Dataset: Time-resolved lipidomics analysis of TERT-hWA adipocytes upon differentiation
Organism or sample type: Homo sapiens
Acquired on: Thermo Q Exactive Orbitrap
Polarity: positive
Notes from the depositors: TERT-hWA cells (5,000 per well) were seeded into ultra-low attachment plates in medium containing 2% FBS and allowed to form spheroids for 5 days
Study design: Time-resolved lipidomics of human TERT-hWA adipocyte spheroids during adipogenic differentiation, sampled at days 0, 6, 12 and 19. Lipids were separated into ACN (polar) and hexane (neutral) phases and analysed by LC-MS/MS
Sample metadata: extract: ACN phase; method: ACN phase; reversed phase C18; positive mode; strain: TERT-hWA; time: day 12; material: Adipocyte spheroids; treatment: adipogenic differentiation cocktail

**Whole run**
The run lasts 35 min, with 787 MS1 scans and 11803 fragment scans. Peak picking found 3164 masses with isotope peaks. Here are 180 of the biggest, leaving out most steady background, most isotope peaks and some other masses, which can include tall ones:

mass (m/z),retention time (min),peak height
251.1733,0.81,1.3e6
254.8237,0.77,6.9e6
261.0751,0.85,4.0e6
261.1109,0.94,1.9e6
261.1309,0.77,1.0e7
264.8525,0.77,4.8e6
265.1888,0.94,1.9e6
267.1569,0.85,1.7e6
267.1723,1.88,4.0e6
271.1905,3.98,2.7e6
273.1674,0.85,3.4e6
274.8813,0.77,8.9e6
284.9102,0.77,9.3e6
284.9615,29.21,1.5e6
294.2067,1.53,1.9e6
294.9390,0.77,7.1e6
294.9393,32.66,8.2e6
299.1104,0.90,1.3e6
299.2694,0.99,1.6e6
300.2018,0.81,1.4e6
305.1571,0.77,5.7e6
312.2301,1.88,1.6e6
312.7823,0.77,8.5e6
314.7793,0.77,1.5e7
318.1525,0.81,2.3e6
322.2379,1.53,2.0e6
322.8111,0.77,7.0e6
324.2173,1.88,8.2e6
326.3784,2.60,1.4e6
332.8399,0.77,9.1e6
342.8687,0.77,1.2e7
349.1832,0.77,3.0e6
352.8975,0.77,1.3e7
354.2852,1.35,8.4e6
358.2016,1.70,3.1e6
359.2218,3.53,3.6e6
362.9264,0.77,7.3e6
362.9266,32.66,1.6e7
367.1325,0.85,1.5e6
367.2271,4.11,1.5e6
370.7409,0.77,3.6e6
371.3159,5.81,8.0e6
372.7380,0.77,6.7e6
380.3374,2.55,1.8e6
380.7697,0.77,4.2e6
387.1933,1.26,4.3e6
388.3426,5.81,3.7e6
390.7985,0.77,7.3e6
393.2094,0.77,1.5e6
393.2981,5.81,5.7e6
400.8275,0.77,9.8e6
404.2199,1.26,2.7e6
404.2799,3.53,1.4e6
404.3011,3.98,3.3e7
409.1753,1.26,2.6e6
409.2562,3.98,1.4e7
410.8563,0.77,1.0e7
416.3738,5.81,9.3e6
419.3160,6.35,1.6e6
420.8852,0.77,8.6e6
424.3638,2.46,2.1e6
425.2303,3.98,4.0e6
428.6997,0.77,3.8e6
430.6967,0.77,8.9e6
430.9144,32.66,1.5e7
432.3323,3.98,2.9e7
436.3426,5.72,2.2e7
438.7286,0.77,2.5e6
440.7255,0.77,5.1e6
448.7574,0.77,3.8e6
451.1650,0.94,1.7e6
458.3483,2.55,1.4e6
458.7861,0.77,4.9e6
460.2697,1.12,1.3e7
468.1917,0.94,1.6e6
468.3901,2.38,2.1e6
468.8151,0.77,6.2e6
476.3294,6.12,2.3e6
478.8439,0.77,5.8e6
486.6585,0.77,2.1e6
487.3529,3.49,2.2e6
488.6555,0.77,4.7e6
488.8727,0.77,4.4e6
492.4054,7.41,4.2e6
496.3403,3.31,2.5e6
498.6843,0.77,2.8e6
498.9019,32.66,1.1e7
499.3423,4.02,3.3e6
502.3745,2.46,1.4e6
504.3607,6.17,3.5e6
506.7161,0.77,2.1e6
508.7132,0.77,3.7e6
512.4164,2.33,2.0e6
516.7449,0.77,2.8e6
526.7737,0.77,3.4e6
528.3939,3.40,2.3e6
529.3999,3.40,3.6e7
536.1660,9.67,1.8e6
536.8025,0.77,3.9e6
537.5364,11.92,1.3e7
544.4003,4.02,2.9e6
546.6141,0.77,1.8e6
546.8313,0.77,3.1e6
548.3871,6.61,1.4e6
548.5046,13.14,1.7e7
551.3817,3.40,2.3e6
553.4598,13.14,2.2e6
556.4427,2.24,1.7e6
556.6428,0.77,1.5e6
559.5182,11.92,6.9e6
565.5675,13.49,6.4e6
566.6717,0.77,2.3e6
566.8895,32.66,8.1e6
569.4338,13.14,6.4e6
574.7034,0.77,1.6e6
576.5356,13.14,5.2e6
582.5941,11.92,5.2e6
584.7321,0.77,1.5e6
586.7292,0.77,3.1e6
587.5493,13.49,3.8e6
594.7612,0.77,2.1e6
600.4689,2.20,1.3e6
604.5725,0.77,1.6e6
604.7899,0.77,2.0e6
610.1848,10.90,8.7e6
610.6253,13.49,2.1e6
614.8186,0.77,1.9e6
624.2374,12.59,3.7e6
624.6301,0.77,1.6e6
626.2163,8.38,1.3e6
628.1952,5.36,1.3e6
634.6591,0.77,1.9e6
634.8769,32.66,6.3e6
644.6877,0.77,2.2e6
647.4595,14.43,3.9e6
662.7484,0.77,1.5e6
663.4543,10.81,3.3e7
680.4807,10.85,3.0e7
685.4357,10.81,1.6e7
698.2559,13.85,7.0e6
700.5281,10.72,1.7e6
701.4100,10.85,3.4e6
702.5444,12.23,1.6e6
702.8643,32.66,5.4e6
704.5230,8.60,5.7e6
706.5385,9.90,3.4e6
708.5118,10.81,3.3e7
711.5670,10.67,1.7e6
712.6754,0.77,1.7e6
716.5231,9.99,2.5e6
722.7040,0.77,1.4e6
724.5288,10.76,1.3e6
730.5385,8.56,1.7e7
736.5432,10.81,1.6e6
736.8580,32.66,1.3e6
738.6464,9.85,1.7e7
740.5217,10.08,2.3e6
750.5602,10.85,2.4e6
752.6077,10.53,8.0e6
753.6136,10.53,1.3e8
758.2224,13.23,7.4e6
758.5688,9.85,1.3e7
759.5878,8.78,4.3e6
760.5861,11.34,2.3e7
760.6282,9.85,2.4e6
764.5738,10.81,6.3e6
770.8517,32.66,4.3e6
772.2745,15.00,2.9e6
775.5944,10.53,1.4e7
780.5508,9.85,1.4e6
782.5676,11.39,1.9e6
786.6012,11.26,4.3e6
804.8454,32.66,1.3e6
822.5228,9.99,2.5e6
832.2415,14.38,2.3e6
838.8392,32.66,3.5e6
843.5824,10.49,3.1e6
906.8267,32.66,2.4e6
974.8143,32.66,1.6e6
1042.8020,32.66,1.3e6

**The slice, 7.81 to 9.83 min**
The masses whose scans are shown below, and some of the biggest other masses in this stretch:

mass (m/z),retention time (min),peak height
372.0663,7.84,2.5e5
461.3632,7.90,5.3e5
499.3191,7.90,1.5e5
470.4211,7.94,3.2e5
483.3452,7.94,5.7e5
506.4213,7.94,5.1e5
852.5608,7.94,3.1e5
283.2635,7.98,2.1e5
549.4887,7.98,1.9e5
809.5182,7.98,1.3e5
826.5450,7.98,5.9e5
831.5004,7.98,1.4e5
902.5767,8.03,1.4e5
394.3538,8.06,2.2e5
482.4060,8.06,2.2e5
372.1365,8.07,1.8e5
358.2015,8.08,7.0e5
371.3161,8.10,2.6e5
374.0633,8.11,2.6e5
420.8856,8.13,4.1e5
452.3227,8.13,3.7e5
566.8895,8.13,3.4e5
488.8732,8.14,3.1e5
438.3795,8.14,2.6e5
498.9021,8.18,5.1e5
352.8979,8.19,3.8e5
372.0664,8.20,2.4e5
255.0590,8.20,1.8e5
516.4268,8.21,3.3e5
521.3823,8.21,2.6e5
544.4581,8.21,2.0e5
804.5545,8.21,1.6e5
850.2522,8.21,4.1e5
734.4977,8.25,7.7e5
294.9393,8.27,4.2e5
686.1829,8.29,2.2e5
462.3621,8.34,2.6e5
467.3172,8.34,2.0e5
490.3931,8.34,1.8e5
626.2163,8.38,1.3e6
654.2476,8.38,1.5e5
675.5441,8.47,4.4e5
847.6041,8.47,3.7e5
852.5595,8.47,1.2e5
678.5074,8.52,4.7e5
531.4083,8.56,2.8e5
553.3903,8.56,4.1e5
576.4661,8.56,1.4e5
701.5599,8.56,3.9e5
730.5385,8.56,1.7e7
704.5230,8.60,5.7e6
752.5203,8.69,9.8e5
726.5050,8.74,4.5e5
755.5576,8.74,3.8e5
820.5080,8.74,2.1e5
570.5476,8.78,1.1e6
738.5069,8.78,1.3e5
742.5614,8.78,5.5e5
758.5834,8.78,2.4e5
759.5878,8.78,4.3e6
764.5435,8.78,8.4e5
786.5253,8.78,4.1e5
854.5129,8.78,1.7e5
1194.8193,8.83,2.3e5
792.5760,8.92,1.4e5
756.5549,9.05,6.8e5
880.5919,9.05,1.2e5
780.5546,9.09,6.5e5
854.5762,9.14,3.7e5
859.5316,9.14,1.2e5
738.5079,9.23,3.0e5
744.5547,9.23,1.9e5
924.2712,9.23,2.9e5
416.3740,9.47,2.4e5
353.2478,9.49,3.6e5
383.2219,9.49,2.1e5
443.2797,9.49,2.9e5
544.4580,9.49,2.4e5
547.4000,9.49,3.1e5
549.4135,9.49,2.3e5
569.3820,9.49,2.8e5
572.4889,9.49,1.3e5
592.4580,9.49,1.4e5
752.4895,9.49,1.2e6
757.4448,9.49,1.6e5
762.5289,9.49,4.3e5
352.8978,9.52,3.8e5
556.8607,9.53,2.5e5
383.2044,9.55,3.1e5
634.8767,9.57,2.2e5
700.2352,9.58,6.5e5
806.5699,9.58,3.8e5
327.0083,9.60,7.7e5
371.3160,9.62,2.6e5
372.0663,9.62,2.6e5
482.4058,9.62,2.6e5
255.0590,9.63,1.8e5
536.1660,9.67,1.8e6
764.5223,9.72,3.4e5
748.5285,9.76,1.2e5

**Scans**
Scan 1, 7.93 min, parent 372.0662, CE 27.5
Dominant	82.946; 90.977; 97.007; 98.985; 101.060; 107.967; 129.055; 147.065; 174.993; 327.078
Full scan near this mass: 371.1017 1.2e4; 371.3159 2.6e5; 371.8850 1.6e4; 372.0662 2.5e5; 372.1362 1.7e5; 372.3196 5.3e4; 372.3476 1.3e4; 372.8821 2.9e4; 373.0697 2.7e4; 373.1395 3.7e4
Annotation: Low-mass fragments fit 147.065 C6H11O4+, 129.055 C6H9O3+, 101.060 C5H9O2+. No formula scored well. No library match. The spectrum may be mixed.

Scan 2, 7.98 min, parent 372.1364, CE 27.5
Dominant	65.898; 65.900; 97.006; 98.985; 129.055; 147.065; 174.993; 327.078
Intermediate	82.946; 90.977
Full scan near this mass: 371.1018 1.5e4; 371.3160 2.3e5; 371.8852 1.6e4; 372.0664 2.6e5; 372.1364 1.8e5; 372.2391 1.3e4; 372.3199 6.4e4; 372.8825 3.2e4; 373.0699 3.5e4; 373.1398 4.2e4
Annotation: Losses from the precursor: C2H7N to 327.078. Low-mass fragments fit 147.065 C6H11O4+, 129.055 C6H9O3+. No formula scored well. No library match. The spectrum may be mixed.

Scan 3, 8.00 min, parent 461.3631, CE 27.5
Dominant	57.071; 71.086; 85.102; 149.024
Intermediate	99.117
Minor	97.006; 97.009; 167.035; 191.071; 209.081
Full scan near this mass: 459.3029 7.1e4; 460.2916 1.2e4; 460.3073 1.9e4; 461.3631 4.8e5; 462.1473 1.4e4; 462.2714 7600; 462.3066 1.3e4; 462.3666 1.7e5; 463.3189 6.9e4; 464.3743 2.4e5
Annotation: Tentatively CC(C)CCCCCCCCOC(=O)c1ccccc1C(=O)OCCCCCCCC(C)C or a related isomer (C29H48O4, [M+H]+). (p = 0.51). Class: Benzene and substituted derivatives.
Structure candidates for C29H48O4 [M+H]+, most likely first:
  CC(C)CCCCCCCCOC(=O)c1ccccc1C(=O)OCCCCCCCC(C)C, p=16%
  1-O-decyl 2-O-undecyl benzene-1,2-dicarboxylate, CCCCCCCCCCCOC(=O)c1ccccc1C(=O)OCCCCCCCCCC, p=8%
  CC(C)CCCCCCCCCCOC(=O)c1ccccc1C(=O)OCCCCCC(C)C, p=5%
  1-O-decyl 2-O-(9-methyldecyl) benzene-1,2-dicarboxylate, CCCCCCCCCCOC(=O)c1ccccc1C(=O)OCCCCCCCCC(C)C, p=4%
  2-O-(8-methylnonyl) 1-O-undecyl benzene-1,2-dicarboxylate, CCCCCCCCCCCOC(=O)c1ccccc1C(=O)OCCCCCCCC(C)C, p=3%
  not listed, p=64%
Fragment ions:
  57.071: C4H9+
  71.086: C5H11+
  85.102: C6H13+
  99.117: C7H15+
  149.024: C8H5O3+
  167.035: C8H7O4+
  191.071: C11H11O3+
  209.081: C11H13O4+

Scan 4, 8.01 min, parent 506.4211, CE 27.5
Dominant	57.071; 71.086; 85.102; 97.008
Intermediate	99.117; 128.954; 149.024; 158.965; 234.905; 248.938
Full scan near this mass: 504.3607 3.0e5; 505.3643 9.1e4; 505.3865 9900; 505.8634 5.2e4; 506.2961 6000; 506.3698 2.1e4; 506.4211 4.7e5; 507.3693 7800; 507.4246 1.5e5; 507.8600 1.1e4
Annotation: Ion formula probably C31H56NO4+. This scan alone may not settle the call. (p = 0.81).
Fragment ions:
  57.071: C4H9+
  71.086: C5H11+
  85.102: C6H13+
  99.117: C7H15+
  149.024: C8H5O3+

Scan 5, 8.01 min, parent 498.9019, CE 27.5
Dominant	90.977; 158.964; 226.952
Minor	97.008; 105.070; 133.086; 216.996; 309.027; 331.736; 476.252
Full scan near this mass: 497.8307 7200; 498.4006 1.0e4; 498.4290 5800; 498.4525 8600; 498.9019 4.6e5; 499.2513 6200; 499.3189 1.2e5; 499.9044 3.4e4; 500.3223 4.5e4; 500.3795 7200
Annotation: Likely salt cluster ion. (p = 0.96)

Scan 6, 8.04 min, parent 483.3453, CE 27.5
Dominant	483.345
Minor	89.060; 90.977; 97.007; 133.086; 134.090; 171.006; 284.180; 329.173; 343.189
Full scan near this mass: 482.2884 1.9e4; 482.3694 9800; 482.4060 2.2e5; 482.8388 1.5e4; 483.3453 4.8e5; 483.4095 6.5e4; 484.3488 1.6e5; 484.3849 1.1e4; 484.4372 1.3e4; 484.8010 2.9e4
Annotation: Comes out with scan 3, and the two masses fit one molecule, C29H48O4, as [M+H]+ there and [M+Na]+ here. So this ion is probably C29H48NaO4+.
Structure candidates for C29H48O4 [M+Na]+, most likely first:
  CCCCCCCCCCCOC(=O)c1ccc(C(=O)OCCCCCCCCCC)cc1 (in silico), p=12%
  1-O-decyl 2-O-undecyl benzene-1,2-dicarboxylate, CCCCCCCCCCCOC(=O)c1ccccc1C(=O)OCCCCCCCCCC, p=4%
  not listed, p=84%
Fragment ions:
  329.173: C18H26NaO4+
  343.189: C19H28NaO4+
  483.345: C29H48NaO4+ (precursor)

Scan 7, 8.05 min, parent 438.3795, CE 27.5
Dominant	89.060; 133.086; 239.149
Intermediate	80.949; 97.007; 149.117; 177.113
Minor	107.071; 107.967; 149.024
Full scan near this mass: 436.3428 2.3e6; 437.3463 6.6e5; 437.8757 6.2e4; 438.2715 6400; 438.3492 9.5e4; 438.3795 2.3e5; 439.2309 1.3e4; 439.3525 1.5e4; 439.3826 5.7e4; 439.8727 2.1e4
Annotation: C23H52NO6+; most likely C23H48O6 as [M+NH4]+. No structure assigned. (p = 0.89). Class: Organooxygen compounds.
Fragment ions:
  107.071: C4H11O3+
  149.117: C7H17O3+
  239.149: C10H23O6+

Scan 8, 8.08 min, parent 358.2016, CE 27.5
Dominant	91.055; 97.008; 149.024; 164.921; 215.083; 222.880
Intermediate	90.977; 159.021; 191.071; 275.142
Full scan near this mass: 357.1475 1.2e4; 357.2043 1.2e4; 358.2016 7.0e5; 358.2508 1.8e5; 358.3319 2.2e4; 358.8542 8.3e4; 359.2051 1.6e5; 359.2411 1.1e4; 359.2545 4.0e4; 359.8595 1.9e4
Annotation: Ion formula probably C21H28NO4+. This spectrum alone may not be enough to confirm it. Some main peaks are unassigned, so the spectrum may be mixed.

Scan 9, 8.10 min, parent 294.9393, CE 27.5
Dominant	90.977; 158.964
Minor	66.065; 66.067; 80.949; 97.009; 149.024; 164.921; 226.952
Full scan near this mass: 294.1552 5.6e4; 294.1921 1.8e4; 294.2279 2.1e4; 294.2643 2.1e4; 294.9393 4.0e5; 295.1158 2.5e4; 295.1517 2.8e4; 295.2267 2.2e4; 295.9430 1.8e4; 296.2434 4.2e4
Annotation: Likely salt cluster ion. (p = 0.80)

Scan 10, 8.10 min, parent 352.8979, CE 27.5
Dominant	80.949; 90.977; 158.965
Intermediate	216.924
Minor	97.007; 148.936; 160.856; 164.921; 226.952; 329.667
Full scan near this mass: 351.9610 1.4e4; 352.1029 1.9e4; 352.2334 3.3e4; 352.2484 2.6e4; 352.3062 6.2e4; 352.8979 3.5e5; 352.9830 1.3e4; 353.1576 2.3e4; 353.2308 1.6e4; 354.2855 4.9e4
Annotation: Likely inorganic or metal-containing ion. (p = 0.80)

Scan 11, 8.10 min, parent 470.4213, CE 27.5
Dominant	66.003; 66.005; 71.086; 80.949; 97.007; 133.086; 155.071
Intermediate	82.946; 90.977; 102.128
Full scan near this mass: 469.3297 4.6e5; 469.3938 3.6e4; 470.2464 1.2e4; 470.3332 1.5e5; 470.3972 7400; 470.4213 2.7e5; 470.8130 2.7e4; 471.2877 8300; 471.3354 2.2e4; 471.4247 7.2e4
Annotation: Ion formula probably C28H56NO4+.

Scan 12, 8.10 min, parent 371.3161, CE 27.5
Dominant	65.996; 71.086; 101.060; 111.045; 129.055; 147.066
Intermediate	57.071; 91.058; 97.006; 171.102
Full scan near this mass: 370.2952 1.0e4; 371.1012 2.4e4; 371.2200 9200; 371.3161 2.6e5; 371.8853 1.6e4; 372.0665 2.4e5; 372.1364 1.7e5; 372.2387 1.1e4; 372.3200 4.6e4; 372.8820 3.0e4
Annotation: Likely Di(2-ethylhexyl) adipate, CCCCC(CC)COC(=O)CCCCC(=O)OCC(CC)CCCC (C22H42O4, [M+H]+). (p = 0.85). Class: Fatty Acyls.
Structure candidates for C22H42O4 [M+H]+, most likely first:
  Di(2-ethylhexyl) adipate, CCCCC(CC)COC(=O)CCCCC(=O)OCC(CC)CCCC, p=85%
  not listed, p=15%
Fragment ions:
  57.071: C4H9+
  71.086: C5H11+
  101.060: C5H9O2+
  111.045: C6H7O2+
  129.055: C6H9O3+
  147.066: C6H11O4+
  171.102: C9H15O3+

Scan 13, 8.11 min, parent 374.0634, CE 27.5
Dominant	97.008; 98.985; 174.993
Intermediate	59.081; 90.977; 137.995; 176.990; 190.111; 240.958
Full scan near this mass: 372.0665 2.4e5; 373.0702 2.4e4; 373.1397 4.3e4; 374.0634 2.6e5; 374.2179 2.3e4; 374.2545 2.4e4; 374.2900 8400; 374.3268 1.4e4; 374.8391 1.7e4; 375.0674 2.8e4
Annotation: Likely inorganic or metal-containing ion. This scan alone may not settle the call. (p = 0.78)

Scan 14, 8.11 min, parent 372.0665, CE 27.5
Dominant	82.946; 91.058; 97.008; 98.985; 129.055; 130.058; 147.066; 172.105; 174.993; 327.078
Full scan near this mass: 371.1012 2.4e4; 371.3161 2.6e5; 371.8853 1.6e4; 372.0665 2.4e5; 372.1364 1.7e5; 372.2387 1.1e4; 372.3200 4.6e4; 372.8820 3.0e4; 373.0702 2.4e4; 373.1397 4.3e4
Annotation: Low-mass fragments fit 147.066 C6H11O4+, 129.055 C6H9O3+. No formula scored well. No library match. The spectrum may be mixed.

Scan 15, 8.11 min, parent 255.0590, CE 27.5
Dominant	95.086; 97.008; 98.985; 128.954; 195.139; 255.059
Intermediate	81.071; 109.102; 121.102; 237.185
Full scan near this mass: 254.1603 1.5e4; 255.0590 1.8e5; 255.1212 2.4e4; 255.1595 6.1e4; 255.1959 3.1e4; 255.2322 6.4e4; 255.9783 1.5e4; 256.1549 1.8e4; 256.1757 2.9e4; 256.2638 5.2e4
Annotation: No formula scored well. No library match. The spectrum may be mixed.

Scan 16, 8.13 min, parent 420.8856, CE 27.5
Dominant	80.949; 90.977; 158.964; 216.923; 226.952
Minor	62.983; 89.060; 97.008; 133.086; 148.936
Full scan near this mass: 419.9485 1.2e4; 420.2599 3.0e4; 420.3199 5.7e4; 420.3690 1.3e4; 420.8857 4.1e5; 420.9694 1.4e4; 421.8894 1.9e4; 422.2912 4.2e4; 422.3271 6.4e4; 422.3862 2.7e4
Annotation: Likely inorganic or metal-containing ion. (p = 0.80)

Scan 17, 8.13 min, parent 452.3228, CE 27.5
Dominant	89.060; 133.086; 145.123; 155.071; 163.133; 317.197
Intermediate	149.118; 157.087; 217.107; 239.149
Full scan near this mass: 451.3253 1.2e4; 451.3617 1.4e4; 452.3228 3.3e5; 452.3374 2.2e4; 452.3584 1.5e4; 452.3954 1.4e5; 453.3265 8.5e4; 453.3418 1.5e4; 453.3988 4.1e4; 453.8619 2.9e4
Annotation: Likely Bis[2-(2-butoxyethoxy)ethyl] hexandioate, CCCCOCCOCCOC(=O)CCCCC(=O)OCCOCCOCCCC (C22H42O8, [M+NH4]+). (p = 0.71).
Structure candidates for C22H42O8 [M+NH4]+, most likely first:
  Bis[2-(2-butoxyethoxy)ethyl] hexandioate, CCCCOCCOCCOC(=O)CCCCC(=O)OCCOCCOCCCC, p=71%
  not listed, p=29%
Fragment ions:
  89.060: C4H9O2+
  133.086: C6H13O3+
  145.123: C8H17O2+
  149.118: C7H17O3+
  155.071: C8H11O3+
  157.087: C8H13O3+
  163.133: C8H19O3+
  217.107: C10H17O5+
  239.149: C10H23O6+

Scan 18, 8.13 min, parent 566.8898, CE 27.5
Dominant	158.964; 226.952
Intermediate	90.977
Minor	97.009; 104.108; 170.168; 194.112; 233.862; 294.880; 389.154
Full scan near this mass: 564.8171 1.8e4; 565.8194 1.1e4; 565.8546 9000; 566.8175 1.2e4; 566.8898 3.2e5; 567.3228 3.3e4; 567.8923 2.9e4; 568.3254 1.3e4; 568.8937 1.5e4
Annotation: Likely salt cluster ion. (p = 0.80)

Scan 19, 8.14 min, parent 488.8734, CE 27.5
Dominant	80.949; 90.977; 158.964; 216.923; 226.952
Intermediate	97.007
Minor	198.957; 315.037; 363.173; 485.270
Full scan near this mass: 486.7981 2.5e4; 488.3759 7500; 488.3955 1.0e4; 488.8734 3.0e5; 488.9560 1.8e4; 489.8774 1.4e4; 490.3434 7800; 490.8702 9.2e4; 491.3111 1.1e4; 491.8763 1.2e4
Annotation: Likely inorganic or metal-containing ion. (p = 0.80)

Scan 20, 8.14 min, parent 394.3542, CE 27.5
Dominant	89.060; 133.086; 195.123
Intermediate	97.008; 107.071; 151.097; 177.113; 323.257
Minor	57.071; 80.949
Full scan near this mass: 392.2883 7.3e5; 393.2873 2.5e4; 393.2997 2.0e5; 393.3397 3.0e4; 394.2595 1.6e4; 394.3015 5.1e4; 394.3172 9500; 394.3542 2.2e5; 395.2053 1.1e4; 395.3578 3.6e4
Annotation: Low-mass fragments fit 151.097 C6H15O4+, 133.086 C6H13O3+, 107.071 C4H11O3+, 89.060 C4H9O2+. No formula scored well. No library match.

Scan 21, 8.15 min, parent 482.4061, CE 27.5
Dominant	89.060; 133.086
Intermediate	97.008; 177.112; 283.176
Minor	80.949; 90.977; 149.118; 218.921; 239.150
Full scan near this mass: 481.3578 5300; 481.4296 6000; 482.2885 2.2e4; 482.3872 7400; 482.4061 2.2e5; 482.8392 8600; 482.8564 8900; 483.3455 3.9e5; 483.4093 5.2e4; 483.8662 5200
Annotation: C25H56NO7+; most likely C25H52O7 as [M+NH4]+. No structure assigned. (p = 0.88).
Structure candidates for C25H52O7 [M+NH4]+, most likely first:
  CCCCCCCCCCCCCOCCOCCOCCOCCOCCOCCO, p=27%
  CCCCCCCCCCCC(C)OCCOCCOCCOCCOCCOCCO (in silico), p=8%
  not listed, p=65%
Fragment ions:
  149.118: C7H17O3+
  239.150: C10H23O6+
  283.176: C12H27O7+

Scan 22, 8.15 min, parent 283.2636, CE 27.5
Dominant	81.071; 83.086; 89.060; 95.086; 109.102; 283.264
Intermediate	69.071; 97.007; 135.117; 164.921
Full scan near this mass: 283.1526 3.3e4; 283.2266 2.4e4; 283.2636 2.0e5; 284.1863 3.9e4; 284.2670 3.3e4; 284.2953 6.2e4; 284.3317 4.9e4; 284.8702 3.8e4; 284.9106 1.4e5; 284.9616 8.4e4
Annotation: C18H35O2+; most likely C18H34O2 as [M+H]+. No structure assigned. (p = 0.79).
Fragment ions:
  69.071: C5H9+
  81.071: C6H9+
  83.086: C6H11+
  95.086: C7H11+
  109.102: C8H13+
  135.117: C10H15+
  283.264: C18H35O2+ (precursor)

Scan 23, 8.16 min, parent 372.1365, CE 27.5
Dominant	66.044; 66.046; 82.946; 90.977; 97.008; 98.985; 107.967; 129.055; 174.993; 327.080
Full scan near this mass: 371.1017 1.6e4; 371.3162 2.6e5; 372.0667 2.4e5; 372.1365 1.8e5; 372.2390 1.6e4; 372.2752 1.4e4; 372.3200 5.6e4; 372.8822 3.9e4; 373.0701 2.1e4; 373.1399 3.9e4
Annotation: Losses from the precursor: C2H7N to 327.080. Low-mass fragments fit 129.055 C6H9O3+. No formula scored well. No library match. The spectrum may be mixed.

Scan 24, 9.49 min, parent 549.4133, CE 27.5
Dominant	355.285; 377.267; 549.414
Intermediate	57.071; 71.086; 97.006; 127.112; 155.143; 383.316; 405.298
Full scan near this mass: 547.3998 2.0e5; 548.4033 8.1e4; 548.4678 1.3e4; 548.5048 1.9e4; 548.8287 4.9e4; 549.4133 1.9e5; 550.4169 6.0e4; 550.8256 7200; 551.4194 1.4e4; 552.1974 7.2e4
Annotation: C31H58NaO6+; most likely C31H58O6 as [M+Na]+. No structure assigned. (p = 0.96). Class: Glycerolipids.
Fragment ions:
  57.071: C4H9+
  71.086: C5H11+
  127.112: C8H15O+
  155.143: C10H19O+
  355.285: C21H39O4+
  377.267: C21H38NaO4+
  383.316: C23H43O4+
  405.298: C23H42NaO4+
  549.414: C31H58NaO6+ (precursor)

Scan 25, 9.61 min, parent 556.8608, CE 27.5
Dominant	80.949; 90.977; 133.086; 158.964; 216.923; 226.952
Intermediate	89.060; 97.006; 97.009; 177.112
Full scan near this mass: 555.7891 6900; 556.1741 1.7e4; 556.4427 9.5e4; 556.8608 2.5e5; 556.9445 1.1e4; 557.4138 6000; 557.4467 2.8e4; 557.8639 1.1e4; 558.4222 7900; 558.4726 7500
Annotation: Likely inorganic or metal-containing ion. (p = 0.80)

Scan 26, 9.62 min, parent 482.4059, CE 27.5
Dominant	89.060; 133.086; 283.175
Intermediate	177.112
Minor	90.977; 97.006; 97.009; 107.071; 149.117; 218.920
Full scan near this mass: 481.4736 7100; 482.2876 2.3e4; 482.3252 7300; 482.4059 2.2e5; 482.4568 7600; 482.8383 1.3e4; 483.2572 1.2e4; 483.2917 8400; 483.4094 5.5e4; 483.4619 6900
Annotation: C25H56NO7+; most likely C25H52O7 as [M+NH4]+. No structure assigned. (p = 0.90).
Structure candidates for C25H52O7 [M+NH4]+, most likely first:
  CCCCCCCCCCCCCOCCOCCOCCOCCOCCOCCO, p=27%
  CCCCCCCCCCCC(C)OCCOCCOCCOCCOCCOCCO (in silico), p=8%
  not listed, p=65%
Fragment ions:
  107.071: C4H11O3+
  149.117: C7H17O3+
  283.175: C12H27O7+

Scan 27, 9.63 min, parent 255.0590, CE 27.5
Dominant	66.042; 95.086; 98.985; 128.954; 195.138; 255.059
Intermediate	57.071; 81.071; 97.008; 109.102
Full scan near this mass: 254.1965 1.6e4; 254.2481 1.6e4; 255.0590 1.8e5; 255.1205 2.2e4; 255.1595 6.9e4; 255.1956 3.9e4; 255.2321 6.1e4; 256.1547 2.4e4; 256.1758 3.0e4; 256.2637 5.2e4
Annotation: No formula scored well. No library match. The spectrum may be mixed.

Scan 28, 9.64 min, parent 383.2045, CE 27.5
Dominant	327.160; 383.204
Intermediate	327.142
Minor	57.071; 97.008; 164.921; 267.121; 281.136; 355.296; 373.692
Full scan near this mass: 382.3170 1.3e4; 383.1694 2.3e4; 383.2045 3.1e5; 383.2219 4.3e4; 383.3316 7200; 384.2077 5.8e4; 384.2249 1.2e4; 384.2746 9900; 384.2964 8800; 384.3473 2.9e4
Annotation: Composition C18H32NaO7+; not identified further.

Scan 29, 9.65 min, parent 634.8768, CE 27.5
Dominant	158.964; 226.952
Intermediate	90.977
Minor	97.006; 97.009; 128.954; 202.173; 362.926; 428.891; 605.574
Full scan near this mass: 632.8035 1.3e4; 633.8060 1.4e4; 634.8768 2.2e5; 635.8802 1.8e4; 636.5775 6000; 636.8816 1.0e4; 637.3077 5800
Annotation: Likely salt cluster ion. (p = 0.80)

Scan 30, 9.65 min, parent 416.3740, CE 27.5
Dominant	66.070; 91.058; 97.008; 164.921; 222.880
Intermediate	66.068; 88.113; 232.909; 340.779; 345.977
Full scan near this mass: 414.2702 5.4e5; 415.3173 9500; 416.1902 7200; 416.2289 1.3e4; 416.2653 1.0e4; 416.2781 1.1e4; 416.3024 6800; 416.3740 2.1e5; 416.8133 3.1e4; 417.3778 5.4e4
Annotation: Ion formula probably C24H50NO4+. Some main peaks are unassigned, so the spectrum may be mixed.

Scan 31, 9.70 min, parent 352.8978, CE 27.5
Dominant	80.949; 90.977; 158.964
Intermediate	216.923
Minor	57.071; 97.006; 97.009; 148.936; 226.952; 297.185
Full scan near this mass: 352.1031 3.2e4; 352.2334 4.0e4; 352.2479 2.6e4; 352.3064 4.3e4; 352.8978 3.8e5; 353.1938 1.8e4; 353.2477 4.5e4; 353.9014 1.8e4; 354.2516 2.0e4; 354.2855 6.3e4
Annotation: Likely inorganic or metal-containing ion. (p = 0.80)

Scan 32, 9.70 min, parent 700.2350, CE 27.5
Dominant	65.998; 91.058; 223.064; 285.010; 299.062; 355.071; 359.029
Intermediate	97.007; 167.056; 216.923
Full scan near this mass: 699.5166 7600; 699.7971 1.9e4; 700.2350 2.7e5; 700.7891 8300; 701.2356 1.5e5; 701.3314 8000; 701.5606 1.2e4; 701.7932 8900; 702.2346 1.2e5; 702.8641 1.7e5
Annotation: Likely siloxane background ion. (p = 0.95)

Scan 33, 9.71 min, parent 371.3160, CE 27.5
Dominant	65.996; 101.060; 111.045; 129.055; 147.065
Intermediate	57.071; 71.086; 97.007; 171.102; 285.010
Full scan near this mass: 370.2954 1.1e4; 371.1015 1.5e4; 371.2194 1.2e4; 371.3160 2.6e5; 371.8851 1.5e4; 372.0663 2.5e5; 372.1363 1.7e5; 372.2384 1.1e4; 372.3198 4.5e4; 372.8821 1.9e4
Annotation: Tentatively Di(2-ethylhexyl) adipate, CCCCC(CC)COC(=O)CCCCC(=O)OCC(CC)CCCC (C22H42O4, [M+H]+). (p = 0.66). Class: Fatty Acyls.
Structure candidates for C22H42O4 [M+H]+, most likely first:
  Di(2-ethylhexyl) adipate, CCCCC(CC)COC(=O)CCCCC(=O)OCC(CC)CCCC, p=66%
  Dioctyl adipate, CCCCCCCCOC(=O)CCCCC(=O)OCCCCCCCC, p=8%
  not listed, p=26%
Fragment ions:
  57.071: C4H9+
  71.086: C5H11+
  101.060: C5H9O2+
  111.045: C6H7O2+
  129.055: C6H9O3+
  147.065: C6H11O4+
  171.102: C9H15O3+

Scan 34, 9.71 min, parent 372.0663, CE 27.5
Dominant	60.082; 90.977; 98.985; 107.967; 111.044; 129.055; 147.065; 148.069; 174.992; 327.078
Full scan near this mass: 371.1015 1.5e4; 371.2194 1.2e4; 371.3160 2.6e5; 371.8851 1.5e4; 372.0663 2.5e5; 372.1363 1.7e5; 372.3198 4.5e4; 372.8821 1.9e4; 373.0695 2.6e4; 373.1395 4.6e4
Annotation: Low-mass fragments fit 147.065 C6H11O4+, 129.055 C6H9O3+, 111.044 C6H7O2+. Formula candidates: C15H19NO6PS+, score 0.17; C16H19ClNO5S+, score 0.16. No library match. The spectrum may be mixed.

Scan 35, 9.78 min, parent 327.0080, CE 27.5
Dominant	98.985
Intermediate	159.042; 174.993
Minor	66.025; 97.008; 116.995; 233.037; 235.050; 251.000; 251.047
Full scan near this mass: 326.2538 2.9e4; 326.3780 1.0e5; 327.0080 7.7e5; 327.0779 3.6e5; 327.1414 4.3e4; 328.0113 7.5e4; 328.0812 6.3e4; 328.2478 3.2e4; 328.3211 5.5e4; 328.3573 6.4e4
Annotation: Ion formula probably C9H19Cl3O4P+.

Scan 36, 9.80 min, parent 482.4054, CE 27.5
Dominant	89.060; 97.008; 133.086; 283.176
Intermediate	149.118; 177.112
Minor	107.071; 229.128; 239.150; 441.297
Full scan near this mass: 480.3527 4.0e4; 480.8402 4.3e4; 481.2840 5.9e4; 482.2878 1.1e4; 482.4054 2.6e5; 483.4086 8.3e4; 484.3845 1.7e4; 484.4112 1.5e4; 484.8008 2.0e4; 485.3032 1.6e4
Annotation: C25H56NO7+; most likely C25H52O7 as [M+NH4]+. No structure assigned. (p = 0.88). Class: Organooxygen compounds.
Structure candidates for C25H52O7 [M+NH4]+, most likely first:
  CCCCCCCCCCCCCOCCOCCOCCOCCOCCOCCO, p=27%
  CCCCCCCCCCCC(C)OCCOCCOCCOCCOCCOCCO (in silico), p=8%
  not listed, p=65%
Fragment ions:
  107.071: C4H11O3+
  149.118: C7H17O3+
  239.150: C10H23O6+
  283.176: C12H27O7+

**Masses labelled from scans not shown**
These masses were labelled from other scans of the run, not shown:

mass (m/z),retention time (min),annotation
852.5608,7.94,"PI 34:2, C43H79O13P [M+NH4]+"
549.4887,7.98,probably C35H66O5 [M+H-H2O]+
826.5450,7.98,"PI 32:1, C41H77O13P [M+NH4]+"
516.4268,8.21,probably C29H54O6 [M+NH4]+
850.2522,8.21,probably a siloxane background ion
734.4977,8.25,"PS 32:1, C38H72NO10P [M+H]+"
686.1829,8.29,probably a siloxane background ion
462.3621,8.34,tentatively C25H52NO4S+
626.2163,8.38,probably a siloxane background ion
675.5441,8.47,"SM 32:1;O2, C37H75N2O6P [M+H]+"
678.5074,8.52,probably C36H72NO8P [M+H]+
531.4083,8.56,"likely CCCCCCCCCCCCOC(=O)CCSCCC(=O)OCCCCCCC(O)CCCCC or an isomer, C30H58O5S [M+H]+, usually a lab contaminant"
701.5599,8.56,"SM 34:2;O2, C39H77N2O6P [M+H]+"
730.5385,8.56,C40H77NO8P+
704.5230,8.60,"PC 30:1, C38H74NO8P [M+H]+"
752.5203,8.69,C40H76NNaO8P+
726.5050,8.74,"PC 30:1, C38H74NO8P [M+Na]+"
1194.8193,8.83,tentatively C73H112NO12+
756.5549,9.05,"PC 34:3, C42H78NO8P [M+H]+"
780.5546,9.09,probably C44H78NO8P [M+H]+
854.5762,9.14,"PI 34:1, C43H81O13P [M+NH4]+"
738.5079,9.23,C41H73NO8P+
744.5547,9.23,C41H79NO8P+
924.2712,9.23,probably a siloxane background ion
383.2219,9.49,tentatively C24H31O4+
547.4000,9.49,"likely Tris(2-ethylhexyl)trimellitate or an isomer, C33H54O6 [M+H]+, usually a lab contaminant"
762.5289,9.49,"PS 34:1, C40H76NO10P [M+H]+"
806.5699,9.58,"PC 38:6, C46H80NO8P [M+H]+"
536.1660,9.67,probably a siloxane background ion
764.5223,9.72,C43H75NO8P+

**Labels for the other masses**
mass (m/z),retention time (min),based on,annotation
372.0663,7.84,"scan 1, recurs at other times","unknown (perhaps background, or a peak's tail)"
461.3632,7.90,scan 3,"tentatively CC(C)CCCCCCCCOC(=O)c1ccccc1C(=O)OCCCCCCCC(C)C or an isomer, C29H48O4 [M+H]+, usually a lab contaminant"
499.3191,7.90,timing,"probably [M+K]+ of the molecule that gives 461.3632 (C29H48O4), usually a lab contaminant"
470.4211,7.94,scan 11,tentatively C28H56NO4+
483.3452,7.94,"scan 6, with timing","probably [M+Na]+ of the molecule that gives 461.3632 (C29H48O4), usually a lab contaminant"
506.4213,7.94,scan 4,tentatively C31H56NO4+
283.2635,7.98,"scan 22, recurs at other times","probably C18H34O2 [M+H]+ (perhaps background, or a peak's tail)"
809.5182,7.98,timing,probably [M+H]+ of the molecule that gives 826.5450 (PI 32:1)
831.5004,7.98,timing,probably [M+Na]+ of the molecule that gives 826.5450 (PI 32:1)
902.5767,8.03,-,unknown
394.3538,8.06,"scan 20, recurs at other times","unknown (perhaps background, or a peak's tail)"
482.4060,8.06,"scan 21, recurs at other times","probably C25H52O7 [M+NH4]+ (perhaps background, or a peak's tail)"
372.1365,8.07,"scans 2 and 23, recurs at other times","unknown (perhaps background, or a peak's tail)"
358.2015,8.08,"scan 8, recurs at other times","tentatively C21H28NO4+ (the spectrum may be mixed) (perhaps background, or a peak's tail)"
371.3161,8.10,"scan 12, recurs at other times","likely Di(2-ethylhexyl) adipate, C22H42O4 [M+H]+, usually a lab contaminant (perhaps background, or a peak's tail)"
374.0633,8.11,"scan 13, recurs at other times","probably an inorganic or metal-containing ion (perhaps background, or a peak's tail)"
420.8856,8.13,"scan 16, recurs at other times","probably an inorganic or metal-containing ion (perhaps background, or a peak's tail)"
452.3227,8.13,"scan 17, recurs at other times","likely Bis[2-(2-butoxyethoxy)ethyl] hexandioate, C22H42O8 [M+NH4]+, usually a lab contaminant (perhaps background, or a peak's tail)"
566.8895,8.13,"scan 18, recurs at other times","probably a salt cluster ion (perhaps background, or a peak's tail)"
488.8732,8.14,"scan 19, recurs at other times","probably an inorganic or metal-containing ion (perhaps background, or a peak's tail)"
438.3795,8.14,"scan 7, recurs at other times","probably C23H48O6 [M+NH4]+ (perhaps background, or a peak's tail)"
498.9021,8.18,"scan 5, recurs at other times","probably a salt cluster ion (perhaps background, or a peak's tail)"
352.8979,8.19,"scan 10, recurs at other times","probably an inorganic or metal-containing ion (perhaps background, or a peak's tail)"
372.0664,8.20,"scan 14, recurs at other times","unknown (perhaps background, or a peak's tail)"
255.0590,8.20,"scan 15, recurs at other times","unknown (perhaps background, or a peak's tail)"
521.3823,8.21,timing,probably [M+Na]+ of the molecule that gives 516.4268 (C29H54O6)
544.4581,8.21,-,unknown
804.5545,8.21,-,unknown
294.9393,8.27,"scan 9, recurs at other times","probably a salt cluster ion (perhaps background, or a peak's tail)"
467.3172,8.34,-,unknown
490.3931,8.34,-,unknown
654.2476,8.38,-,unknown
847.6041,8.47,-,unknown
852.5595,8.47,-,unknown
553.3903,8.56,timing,"probably [M+Na]+ of the molecule that gives 531.4083 (likely CCCCCCCCCCCCOC(=O)CCSCCC(=O)OCCCCCCC(O)CCCCC or an isomer), usually a lab contaminant"
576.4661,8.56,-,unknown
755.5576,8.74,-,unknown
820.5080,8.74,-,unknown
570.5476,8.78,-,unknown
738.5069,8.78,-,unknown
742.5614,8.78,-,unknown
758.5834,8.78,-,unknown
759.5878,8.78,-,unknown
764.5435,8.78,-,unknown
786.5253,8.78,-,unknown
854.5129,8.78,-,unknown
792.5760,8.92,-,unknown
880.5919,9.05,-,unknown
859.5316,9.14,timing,probably [M+Na]+ of the molecule that gives 854.5762 (PI 34:1)
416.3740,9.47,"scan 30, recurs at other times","tentatively C24H50NO4+ (the spectrum may be mixed) (perhaps background, or a peak's tail)"
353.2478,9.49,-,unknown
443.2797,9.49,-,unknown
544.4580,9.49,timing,probably [M+NH4]+ of the molecule that gives 549.4135 (C31H58O6)
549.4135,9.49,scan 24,probably C31H58O6 [M+Na]+
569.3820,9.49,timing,"probably [M+Na]+ of the molecule that gives 547.4000 (likely Tris(2-ethylhexyl)trimellitate or an isomer), usually a lab contaminant"
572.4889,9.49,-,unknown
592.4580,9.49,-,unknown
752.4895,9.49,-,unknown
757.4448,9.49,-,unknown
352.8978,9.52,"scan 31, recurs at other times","probably an inorganic or metal-containing ion (perhaps background, or a peak's tail)"
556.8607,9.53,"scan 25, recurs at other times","probably an inorganic or metal-containing ion (perhaps background, or a peak's tail)"
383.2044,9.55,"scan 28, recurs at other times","probably C18H32NaO7+ (perhaps background, or a peak's tail)"
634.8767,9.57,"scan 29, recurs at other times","probably a salt cluster ion (perhaps background, or a peak's tail)"
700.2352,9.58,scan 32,probably a siloxane background ion
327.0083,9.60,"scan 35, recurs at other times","tentatively C9H19Cl3O4P+ (perhaps background, or a peak's tail)"
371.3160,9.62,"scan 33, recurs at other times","tentatively Di(2-ethylhexyl) adipate, C22H42O4 [M+H]+, usually a lab contaminant (perhaps background, or a peak's tail)"
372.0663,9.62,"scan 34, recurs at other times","unknown (perhaps background, or a peak's tail)"
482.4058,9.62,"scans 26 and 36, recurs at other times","probably C25H52O7 [M+NH4]+ (perhaps background, or a peak's tail)"
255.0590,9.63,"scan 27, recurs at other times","unknown (perhaps background, or a peak's tail)"
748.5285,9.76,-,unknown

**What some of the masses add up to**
- At 7.90 min, 3 masses probably come from one molecule, tentatively CC(C)CCCCCCCCOC(=O)c1ccccc1C(=O)OCCCCCCCC(C)C or an isomer (C29H48O4), usually a lab contaminant: 461.3632 [M+H]+, 483.3452 [M+Na]+ and 499.3191 [M+K]+.
- At 7.98 min, 3 masses probably come from one molecule, PI 32:1 (C41H77O13P): 826.5450 [M+NH4]+, 809.5182 [M+H]+ and 831.5004 [M+Na]+.
- At 8.21 min, 2 masses probably come from one molecule, C29H54O6: 516.4268 [M+NH4]+ and 521.3823 [M+Na]+.
- At 8.56 min, 2 masses probably come from one molecule, likely CCCCCCCCCCCCOC(=O)CCSCCC(=O)OCCCCCCC(O)CCCCC or an isomer (C30H58O5S), usually a lab contaminant: 531.4083 [M+H]+ and 553.3903 [M+Na]+.
- At 9.14 min, 2 masses probably come from one molecule, PI 34:1 (C43H81O13P): 854.5762 [M+NH4]+ and 859.5316 [M+Na]+.
- At 9.49 min, 2 masses probably come from one molecule, likely Tris(2-ethylhexyl)trimellitate or an isomer (C33H54O6), usually a lab contaminant: 547.4000 [M+H]+ and 569.3820 [M+Na]+.
- At 9.49 min, 2 masses probably come from one molecule, C31H58O6: 549.4135 [M+Na]+ and 544.4580 [M+NH4]+.